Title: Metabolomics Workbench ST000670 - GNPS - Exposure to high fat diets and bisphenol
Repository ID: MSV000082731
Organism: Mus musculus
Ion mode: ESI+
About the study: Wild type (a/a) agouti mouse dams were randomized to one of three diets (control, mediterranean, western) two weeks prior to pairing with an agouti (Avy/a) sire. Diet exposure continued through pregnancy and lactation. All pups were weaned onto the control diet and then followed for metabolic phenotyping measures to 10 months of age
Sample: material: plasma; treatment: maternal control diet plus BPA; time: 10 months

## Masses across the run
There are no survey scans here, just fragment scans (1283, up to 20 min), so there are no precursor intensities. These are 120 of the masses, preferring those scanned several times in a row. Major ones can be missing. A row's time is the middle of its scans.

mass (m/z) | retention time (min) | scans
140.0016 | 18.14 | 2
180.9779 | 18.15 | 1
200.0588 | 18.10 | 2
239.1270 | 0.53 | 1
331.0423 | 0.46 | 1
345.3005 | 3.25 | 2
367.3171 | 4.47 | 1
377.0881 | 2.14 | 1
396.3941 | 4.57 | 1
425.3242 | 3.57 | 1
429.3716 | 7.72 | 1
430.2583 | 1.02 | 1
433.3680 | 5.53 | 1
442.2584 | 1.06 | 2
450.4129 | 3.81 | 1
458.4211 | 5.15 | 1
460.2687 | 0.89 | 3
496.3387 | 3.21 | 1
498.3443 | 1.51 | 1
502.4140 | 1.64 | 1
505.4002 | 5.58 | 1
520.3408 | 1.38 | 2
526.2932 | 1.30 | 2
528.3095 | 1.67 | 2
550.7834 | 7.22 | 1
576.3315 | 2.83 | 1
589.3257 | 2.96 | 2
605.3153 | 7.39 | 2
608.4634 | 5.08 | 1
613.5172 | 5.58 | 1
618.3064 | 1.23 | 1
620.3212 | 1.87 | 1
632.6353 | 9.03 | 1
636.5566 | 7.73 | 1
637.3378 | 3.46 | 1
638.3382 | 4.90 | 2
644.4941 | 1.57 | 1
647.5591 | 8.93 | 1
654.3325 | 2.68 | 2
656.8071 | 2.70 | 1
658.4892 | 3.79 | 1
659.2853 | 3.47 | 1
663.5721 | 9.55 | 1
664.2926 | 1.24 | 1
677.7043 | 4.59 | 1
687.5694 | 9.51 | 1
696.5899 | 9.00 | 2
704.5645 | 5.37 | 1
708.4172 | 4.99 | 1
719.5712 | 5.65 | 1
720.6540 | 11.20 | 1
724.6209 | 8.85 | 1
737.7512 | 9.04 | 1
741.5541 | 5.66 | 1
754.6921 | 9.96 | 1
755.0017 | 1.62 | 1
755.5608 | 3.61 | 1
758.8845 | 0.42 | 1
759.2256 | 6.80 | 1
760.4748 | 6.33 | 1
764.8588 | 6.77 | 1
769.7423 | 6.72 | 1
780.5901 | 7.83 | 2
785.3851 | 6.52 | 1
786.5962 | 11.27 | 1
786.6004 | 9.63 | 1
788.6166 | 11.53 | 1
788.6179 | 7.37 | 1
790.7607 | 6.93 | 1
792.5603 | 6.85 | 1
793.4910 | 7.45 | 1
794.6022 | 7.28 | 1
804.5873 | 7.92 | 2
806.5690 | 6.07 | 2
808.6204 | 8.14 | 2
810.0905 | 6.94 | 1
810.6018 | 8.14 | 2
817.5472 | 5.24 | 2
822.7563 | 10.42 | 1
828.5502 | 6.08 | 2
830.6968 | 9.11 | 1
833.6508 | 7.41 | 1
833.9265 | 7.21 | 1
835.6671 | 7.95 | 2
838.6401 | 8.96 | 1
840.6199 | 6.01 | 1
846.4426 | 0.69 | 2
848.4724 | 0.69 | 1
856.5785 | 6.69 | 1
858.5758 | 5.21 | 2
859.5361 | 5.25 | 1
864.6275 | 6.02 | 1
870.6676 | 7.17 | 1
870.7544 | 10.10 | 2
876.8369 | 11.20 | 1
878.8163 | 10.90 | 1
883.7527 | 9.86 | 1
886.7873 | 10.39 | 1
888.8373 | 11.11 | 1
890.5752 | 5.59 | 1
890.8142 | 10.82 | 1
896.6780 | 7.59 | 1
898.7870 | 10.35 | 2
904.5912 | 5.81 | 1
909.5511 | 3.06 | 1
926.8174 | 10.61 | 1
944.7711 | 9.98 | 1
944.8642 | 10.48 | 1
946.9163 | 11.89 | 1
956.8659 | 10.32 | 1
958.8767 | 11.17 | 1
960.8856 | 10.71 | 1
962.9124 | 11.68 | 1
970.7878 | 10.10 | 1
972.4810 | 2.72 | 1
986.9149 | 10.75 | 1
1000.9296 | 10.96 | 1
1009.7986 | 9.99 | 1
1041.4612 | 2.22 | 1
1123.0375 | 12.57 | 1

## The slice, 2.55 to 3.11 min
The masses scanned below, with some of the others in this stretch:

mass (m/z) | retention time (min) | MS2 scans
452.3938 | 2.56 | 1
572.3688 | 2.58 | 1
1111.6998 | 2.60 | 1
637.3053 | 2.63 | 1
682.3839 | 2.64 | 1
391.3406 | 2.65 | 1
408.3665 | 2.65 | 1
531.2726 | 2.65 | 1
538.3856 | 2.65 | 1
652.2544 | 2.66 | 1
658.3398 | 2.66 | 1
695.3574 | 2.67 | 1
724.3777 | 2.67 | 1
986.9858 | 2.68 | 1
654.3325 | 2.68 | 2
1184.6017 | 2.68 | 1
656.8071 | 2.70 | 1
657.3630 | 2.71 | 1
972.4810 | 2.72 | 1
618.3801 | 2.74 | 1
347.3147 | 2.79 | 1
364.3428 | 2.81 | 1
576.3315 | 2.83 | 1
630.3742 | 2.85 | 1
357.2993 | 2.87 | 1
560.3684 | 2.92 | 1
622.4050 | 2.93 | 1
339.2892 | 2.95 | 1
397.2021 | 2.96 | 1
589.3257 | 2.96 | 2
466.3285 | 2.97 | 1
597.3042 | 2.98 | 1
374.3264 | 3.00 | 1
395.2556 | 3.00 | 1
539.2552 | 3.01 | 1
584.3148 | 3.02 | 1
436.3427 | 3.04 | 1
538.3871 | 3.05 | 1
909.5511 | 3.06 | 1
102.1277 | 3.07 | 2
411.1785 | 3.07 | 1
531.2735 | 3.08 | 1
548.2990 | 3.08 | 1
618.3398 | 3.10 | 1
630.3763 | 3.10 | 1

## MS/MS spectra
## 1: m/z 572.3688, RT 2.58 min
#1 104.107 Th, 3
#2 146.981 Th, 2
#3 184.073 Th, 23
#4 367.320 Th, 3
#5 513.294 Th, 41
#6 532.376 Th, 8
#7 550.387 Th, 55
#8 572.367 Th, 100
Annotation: The ion is C28H56NNaO7P+. (p = 0.97). Likely class: Glycerophospholipids.
Peak assignments: 104.107: C5H14NO+; 513.294: C25H47NaO7P+ loss of C3H9N; 572.367: C28H56NNaO7P+ (precursor)

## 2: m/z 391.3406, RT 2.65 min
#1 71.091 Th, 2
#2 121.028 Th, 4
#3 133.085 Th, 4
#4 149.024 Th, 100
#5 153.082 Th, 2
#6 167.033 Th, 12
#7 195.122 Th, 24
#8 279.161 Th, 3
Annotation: The ion is C22H47O5+. A better scan would help confirm this.

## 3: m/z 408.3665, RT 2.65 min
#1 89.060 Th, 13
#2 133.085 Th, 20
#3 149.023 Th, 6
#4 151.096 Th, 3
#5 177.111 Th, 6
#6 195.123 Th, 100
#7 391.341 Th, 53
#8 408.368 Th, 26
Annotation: Tentatively 2-[2-[2-(2-tetradecoxyethoxy)ethoxy]ethoxy]ethanol, CCCCCCCCCCCCCCOCCOCCOCCOCCO or a related isomer (C22H46O5, [M+NH4]+). (p = 0.51). Likely class: Organooxygen compounds.
Peak assignments: 195.123: C8H19O5+; 391.341: C22H47O5+ loss of NH3; 408.368: C22H50NO5+ (precursor)

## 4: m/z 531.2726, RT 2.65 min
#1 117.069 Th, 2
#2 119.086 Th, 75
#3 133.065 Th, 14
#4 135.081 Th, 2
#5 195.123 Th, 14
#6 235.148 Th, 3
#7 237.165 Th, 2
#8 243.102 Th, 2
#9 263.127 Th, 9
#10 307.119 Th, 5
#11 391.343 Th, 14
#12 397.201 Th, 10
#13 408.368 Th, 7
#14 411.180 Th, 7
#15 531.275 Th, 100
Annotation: Best ion formula, uncertain: C33H39O6+. Another ion of the same compound would help confirm this. (p = 0.55).
Peak assignments: 119.086: C9H11+; 133.065: C9H9O+; 195.123: C8H19O5+; 263.127: C15H19O4+; 307.119: C16H19O6+; 397.201: C24H29O5+ loss of C9H10O; 411.180: C24H27O6+ loss of C9H12; 531.275: C33H39O6+ (precursor)

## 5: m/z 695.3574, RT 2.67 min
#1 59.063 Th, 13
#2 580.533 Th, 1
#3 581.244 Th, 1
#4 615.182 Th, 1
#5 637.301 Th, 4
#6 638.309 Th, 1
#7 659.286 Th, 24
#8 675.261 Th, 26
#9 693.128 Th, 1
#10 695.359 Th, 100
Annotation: Best ion formula, uncertain: C35H57N2O8P2+. Another ion of the same compound would help confirm this.

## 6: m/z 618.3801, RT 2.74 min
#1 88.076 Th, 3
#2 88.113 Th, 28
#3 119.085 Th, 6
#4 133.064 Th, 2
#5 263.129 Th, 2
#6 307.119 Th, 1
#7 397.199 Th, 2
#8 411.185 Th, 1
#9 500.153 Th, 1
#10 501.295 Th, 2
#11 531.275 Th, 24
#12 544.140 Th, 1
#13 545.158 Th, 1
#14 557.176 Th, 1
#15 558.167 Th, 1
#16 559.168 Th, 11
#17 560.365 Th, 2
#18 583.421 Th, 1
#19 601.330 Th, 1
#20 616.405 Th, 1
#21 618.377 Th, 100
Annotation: Small ions: 119.085 C9H11+, 88.113 C5H14N+, 88.076 C4H10NO+.

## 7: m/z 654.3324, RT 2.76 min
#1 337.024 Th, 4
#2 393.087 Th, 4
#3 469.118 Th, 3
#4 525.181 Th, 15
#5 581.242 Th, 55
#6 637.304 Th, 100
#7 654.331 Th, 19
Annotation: Tentatively CC(C)(C)c1ccc(OP2(=O)OCC3(CO2)COP(=O)(Oc2ccc(C(C)(C)C)cc2C(C)(C)C)OC3)c(C(C)(C)C)c1 (C33H50O8P2, [M+NH4]+). (p = 0.63).
Structure candidates for C33H50O8P2 [M+NH4]+, most likely first: CC(C)(C)c1ccc(OP2(=O)OCC3(CO2)COP(=O)(Oc2ccc(C(C)(C)C)cc2C(C)(C)C)OC3)c(C(C)(C)C)c1 (0.63); not listed (0.37)
Peak assignments: 393.087: C15H23O8P2+; 525.181: C25H35O8P2+ loss of C8H19N; 581.242: C29H43O8P2+ loss of C4H11N; 637.304: C33H51O8P2+ loss of NH3; 654.331: C33H54NO8P2+ (precursor)

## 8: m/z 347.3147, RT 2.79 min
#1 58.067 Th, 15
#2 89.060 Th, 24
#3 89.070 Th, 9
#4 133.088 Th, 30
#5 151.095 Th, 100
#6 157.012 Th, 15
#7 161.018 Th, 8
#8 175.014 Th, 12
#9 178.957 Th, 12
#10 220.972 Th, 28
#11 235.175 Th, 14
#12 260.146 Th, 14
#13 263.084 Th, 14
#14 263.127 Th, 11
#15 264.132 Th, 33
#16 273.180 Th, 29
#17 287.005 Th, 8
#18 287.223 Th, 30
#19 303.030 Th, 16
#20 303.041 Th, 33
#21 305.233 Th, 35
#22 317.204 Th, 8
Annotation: Best ion formula, uncertain: C20H43O4+.

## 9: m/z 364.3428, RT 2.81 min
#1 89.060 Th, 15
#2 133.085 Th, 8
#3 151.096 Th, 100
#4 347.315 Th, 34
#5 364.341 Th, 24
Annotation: [M+NH4]+ of C20H42O4; probably 2-[2-(2-tetradecoxyethoxy)ethoxy]ethanol, CCCCCCCCCCCCCCOCCOCCOCCO or a near isomer. (p = 0.72). Likely class: Organooxygen compounds.
Peak assignments: 151.096: C6H15O4+; 347.315: C20H43O4+ loss of NH3; 364.341: C20H46NO4+ (precursor)

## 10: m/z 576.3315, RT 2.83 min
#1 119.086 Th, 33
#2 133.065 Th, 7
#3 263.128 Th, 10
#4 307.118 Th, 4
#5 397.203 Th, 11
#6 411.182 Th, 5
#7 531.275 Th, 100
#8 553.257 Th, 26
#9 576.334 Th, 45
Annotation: Precursor loses C2H7N to 531.275. Small ions: 119.086 C9H11+. Tentative formulas, best first: C35H46NO6+ 0.40; C28H51NO9P+ 0.19.

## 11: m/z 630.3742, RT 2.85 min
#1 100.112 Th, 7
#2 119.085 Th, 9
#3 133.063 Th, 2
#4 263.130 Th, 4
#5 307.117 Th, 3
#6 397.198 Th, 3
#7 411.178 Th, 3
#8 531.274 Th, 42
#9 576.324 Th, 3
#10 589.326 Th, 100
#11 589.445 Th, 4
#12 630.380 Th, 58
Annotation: Small ions: 119.085 C9H11+, 100.112 C6H14N+.

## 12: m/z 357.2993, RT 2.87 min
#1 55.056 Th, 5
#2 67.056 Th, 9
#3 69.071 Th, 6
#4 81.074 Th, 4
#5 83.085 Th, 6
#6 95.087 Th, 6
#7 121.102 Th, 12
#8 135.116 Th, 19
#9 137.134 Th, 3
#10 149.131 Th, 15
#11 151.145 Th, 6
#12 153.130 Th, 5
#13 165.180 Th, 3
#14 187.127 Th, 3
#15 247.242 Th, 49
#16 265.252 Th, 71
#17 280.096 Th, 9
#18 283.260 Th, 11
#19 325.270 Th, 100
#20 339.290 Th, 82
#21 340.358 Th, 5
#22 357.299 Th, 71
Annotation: Best ion formula, uncertain: C21H41O4+. A better scan would help confirm this. (p = 0.73).
Peak assignments: 83.085: C6H11+; 121.102: C9H13+; 247.242: C18H31+; 265.252: C18H33O+ loss of C3H8O3; 339.290: C21H39O3+ loss of H2O; 357.299: C21H41O4+ (precursor)

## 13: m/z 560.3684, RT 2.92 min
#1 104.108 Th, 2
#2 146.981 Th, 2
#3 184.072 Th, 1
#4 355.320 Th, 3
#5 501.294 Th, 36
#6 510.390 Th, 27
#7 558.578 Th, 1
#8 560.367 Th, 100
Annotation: Tentatively the lipid LPC 19:0 (C27H56NO7P, [M+Na]+). (p = 0.59).
Peak assignments: 104.108: C5H14NO+; 146.981: C2H5NaO4P+; 355.320: C22H43O3+; 501.294: C24H47NaO7P+ loss of C3H9N; 560.367: C27H56NNaO7P+ (precursor)

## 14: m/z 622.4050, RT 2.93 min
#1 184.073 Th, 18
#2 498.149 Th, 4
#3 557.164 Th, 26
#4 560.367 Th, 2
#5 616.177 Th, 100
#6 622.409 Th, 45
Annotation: Best ion formula, uncertain: C31H61NO9P+. A better scan would help confirm this. Much of the strong signal is not assigned to this ion.

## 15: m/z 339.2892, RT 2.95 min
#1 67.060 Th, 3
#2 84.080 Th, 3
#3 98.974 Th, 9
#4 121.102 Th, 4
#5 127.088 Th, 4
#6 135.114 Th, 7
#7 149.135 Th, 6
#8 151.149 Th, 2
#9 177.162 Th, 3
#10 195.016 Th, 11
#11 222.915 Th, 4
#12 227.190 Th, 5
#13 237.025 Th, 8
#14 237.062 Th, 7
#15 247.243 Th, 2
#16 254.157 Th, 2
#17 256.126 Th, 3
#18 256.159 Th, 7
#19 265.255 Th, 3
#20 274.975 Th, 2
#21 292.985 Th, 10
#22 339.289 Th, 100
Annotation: Small ions: 151.149 C11H19+, 121.102 C9H13+, 84.080 C5H10N+.

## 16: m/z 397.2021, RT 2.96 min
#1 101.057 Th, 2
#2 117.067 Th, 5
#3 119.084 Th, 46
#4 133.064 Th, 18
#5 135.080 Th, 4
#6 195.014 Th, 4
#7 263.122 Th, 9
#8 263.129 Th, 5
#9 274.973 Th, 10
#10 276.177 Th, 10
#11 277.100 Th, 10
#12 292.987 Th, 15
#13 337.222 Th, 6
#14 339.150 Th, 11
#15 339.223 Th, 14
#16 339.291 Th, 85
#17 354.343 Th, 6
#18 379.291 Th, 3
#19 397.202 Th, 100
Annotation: The ion is C24H29O5+. A better scan would help confirm this. Much of the strong signal is not assigned to this ion.

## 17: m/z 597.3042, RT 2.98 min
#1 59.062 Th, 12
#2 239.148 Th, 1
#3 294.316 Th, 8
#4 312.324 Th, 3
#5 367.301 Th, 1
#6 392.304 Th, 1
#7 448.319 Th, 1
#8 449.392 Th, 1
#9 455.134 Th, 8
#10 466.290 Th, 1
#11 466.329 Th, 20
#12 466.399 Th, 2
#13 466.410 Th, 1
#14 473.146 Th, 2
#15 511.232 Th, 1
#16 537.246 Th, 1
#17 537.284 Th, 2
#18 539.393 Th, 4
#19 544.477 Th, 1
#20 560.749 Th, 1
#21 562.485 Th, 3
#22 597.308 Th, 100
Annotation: Best ion formula, uncertain: C32H46NaO9+.

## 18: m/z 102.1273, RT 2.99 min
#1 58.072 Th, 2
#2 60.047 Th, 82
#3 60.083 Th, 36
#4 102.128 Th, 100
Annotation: Best ion formula, uncertain: C6H16N+.

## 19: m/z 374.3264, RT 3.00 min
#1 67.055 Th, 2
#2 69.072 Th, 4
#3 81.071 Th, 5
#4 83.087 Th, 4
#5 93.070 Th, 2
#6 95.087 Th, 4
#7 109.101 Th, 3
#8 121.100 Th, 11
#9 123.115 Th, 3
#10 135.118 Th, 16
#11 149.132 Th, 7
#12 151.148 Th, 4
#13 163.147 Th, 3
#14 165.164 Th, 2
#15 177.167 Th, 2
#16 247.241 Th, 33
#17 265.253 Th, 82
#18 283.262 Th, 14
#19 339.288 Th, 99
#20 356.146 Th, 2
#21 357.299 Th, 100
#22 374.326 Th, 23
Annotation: The ion is C21H44NO4+. (p = 1.00). Likely class: Glycerolipids.
Peak assignments: 81.071: C6H9+; 83.087: C6H11+; 135.118: C10H15+; 149.132: C11H17+; 151.148: C11H19+; 247.241: C18H31+; 265.253: C18H33O+; 283.262: C18H35O2+ loss of C3H9NO2; 339.288: C21H39O3+ loss of H2O + NH3; 357.299: C21H41O4+ loss of NH3; 374.326: C21H44NO4+ (precursor)

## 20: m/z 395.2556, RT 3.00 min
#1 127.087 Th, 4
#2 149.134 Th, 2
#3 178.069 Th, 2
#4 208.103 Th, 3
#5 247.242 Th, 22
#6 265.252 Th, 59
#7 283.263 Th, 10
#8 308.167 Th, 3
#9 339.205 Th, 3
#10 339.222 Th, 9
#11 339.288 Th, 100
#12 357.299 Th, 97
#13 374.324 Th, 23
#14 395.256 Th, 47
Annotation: The ion is C21H40KO4+. Another ion of the same compound would help confirm this.

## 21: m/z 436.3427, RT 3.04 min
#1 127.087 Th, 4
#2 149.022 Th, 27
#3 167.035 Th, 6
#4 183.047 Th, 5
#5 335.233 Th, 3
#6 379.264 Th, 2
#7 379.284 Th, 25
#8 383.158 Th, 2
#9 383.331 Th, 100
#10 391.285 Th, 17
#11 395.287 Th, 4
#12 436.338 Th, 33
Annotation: Best ion formula, uncertain: C26H46NO4+. A better scan would help confirm this. Much of the strong signal is not assigned to this ion.

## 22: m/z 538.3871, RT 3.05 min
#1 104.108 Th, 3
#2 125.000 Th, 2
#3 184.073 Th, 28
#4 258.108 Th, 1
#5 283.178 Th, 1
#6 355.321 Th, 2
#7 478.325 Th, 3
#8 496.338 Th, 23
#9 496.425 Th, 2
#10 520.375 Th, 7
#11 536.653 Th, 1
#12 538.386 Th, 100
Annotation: LPC 19:0, C27H56NO7P, [M+H]+; lysophosphatidylcholine by its class-specific fragments. The spectrum gives chain length, not branching or attachment site.
Peak assignments: 104.108: C5H14NO+; 125.000: C2H6O4P+; 184.073: C5H15NO4P+; 355.321: C22H43O3+ loss of C5H14NO4P; 496.338: C24H51NO7P+ loss of C3H6; 520.375: C27H55NO6P+ loss of H2O; 538.386: C27H57NO7P+ (precursor)

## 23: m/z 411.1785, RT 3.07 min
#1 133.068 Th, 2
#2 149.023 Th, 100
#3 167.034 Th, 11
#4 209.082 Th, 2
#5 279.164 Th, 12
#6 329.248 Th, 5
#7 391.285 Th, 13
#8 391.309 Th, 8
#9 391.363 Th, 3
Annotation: Best ion formula, uncertain: C24H27O6+. A better scan would help confirm this. (p = 0.70).
Structure candidates for C24H26O6 [M+H]+, most likely first: CC(=CCc1c(O)ccc(C(=O)C=Cc2ccc(O)cc2)c1O)CCC1OCCO1 (0.24); not listed (0.76)
Peak assignments: 149.023: C8H5O3+; 167.034: C8H7O4+

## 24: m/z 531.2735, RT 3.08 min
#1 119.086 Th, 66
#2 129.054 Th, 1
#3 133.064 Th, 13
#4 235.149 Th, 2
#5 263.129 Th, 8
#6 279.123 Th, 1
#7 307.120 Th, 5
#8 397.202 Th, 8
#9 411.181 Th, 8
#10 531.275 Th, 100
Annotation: Best ion formula, uncertain: C33H39O6+. Another ion of the same compound would help confirm this. (p = 0.87).
Peak assignments: 119.086: C9H11+; 133.064: C9H9O+; 263.129: C15H19O4+; 307.120: C16H19O6+; 397.202: C24H29O5+ loss of C9H10O; 411.181: C24H27O6+ loss of C9H12; 531.275: C33H39O6+ (precursor)

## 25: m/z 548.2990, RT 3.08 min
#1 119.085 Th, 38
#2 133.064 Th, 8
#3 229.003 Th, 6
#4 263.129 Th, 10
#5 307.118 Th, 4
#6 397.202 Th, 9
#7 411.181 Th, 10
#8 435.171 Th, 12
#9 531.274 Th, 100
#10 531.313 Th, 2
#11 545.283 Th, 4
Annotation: Ion C33H42NO6+, likely [M+NH4]+ of C33H38O6; structure open. (p = 0.89).
Peak assignments: 119.085: C9H11+; 133.064: C9H9O+; 263.129: C15H19O4+; 307.118: C16H19O6+; 397.202: C24H29O5+ loss of C9H13NO; 411.181: C24H27O6+ loss of C9H15N; 435.171: C25H25NO6+•; 531.274: C33H39O6+ loss of NH3

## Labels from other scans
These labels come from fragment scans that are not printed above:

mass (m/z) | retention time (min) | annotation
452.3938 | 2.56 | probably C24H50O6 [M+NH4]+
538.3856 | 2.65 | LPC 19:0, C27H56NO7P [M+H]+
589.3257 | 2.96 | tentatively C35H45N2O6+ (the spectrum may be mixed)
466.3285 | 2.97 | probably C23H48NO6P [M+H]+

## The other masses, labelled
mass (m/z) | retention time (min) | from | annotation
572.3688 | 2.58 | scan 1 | C28H56NNaO7P+
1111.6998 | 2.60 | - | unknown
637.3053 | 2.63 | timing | probably [M+H]+ of the molecule that gives 654.3325 (C33H50O8P2), usually a lab contaminant
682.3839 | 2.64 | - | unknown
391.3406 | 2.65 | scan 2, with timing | probably [M+H]+ of the molecule that gives 408.3665 (C22H46O5), usually a lab contaminant
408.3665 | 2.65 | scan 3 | tentatively 2-[2-[2-(2-tetradecoxyethoxy)ethoxy]ethoxy]ethanol or an isomer, C22H46O5 [M+NH4]+, usually a lab contaminant
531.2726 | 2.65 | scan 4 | tentatively C33H39O6+
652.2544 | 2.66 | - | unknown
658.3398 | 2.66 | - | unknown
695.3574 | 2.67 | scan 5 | tentatively C35H57N2O8P2+
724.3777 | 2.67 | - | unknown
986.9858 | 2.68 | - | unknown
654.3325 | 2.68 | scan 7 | tentatively CC(C)(C)c1ccc(OP2(=O)OCC3(CO2)COP(=O)(Oc2ccc(C(C)(C)C)cc2C(C)(C)C)OC3)c(C(C)(C)C)c1, C33H50O8P2 [M+NH4]+, usually a lab contaminant
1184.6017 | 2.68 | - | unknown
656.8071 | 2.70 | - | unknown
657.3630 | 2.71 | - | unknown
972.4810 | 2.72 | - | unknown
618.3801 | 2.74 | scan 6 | unknown
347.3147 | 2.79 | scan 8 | tentatively C20H43O4+
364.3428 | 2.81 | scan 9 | likely 2-[2-(2-tetradecoxyethoxy)ethoxy]ethanol or an isomer, C20H42O4 [M+NH4]+, usually a lab contaminant
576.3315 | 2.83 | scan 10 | unknown
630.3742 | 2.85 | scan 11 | unknown
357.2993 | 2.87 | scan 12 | tentatively C21H41O4+
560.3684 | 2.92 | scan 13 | tentatively LPC 19:0, C27H56NO7P [M+Na]+
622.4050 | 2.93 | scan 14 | tentatively C31H61NO9P+ (the spectrum may be mixed)
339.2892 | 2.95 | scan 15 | unknown
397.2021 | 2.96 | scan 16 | probably C24H29O5+ (the spectrum may be mixed)
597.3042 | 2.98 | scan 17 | tentatively C32H46NaO9+
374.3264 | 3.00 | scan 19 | C21H44NO4+
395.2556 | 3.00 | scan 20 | probably C21H40KO4+
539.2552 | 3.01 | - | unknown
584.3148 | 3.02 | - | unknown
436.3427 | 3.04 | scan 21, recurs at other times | tentatively C26H46NO4+ (the spectrum may be mixed) (perhaps background, or a peak's tail)
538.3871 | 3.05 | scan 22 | LPC 19:0, C27H56NO7P [M+H]+
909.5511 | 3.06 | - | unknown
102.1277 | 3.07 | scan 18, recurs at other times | tentatively C6H16N+ (perhaps background, or a peak's tail)
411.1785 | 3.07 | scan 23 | tentatively C24H27O6+
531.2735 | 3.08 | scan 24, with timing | probably [M+H]+ of the molecule that gives 548.2990 (C33H38O6)
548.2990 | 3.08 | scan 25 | probably C33H38O6 [M+NH4]+
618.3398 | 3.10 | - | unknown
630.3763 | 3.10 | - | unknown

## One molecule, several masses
- At 2.65 min, 2 masses probably come from one molecule, tentatively 2-[2-[2-(2-tetradecoxyethoxy)ethoxy]ethoxy]ethanol or an isomer (C22H46O5), usually a lab contaminant: 408.3665 [M+NH4]+ and 391.3406 [M+H]+.
- At 2.68 min, 2 masses probably come from one molecule, tentatively CC(C)(C)c1ccc(OP2(=O)OCC3(CO2)COP(=O)(Oc2ccc(C(C)(C)C)cc2C(C)(C)C)OC3)c(C(C)(C)C)c1 (C33H50O8P2), usually a lab contaminant: 654.3325 [M+NH4]+ and 637.3053 [M+H]+.
- At 3.08 min, 2 masses probably come from one molecule, C33H38O6: 548.2990 [M+NH4]+ and 531.2735 [M+H]+.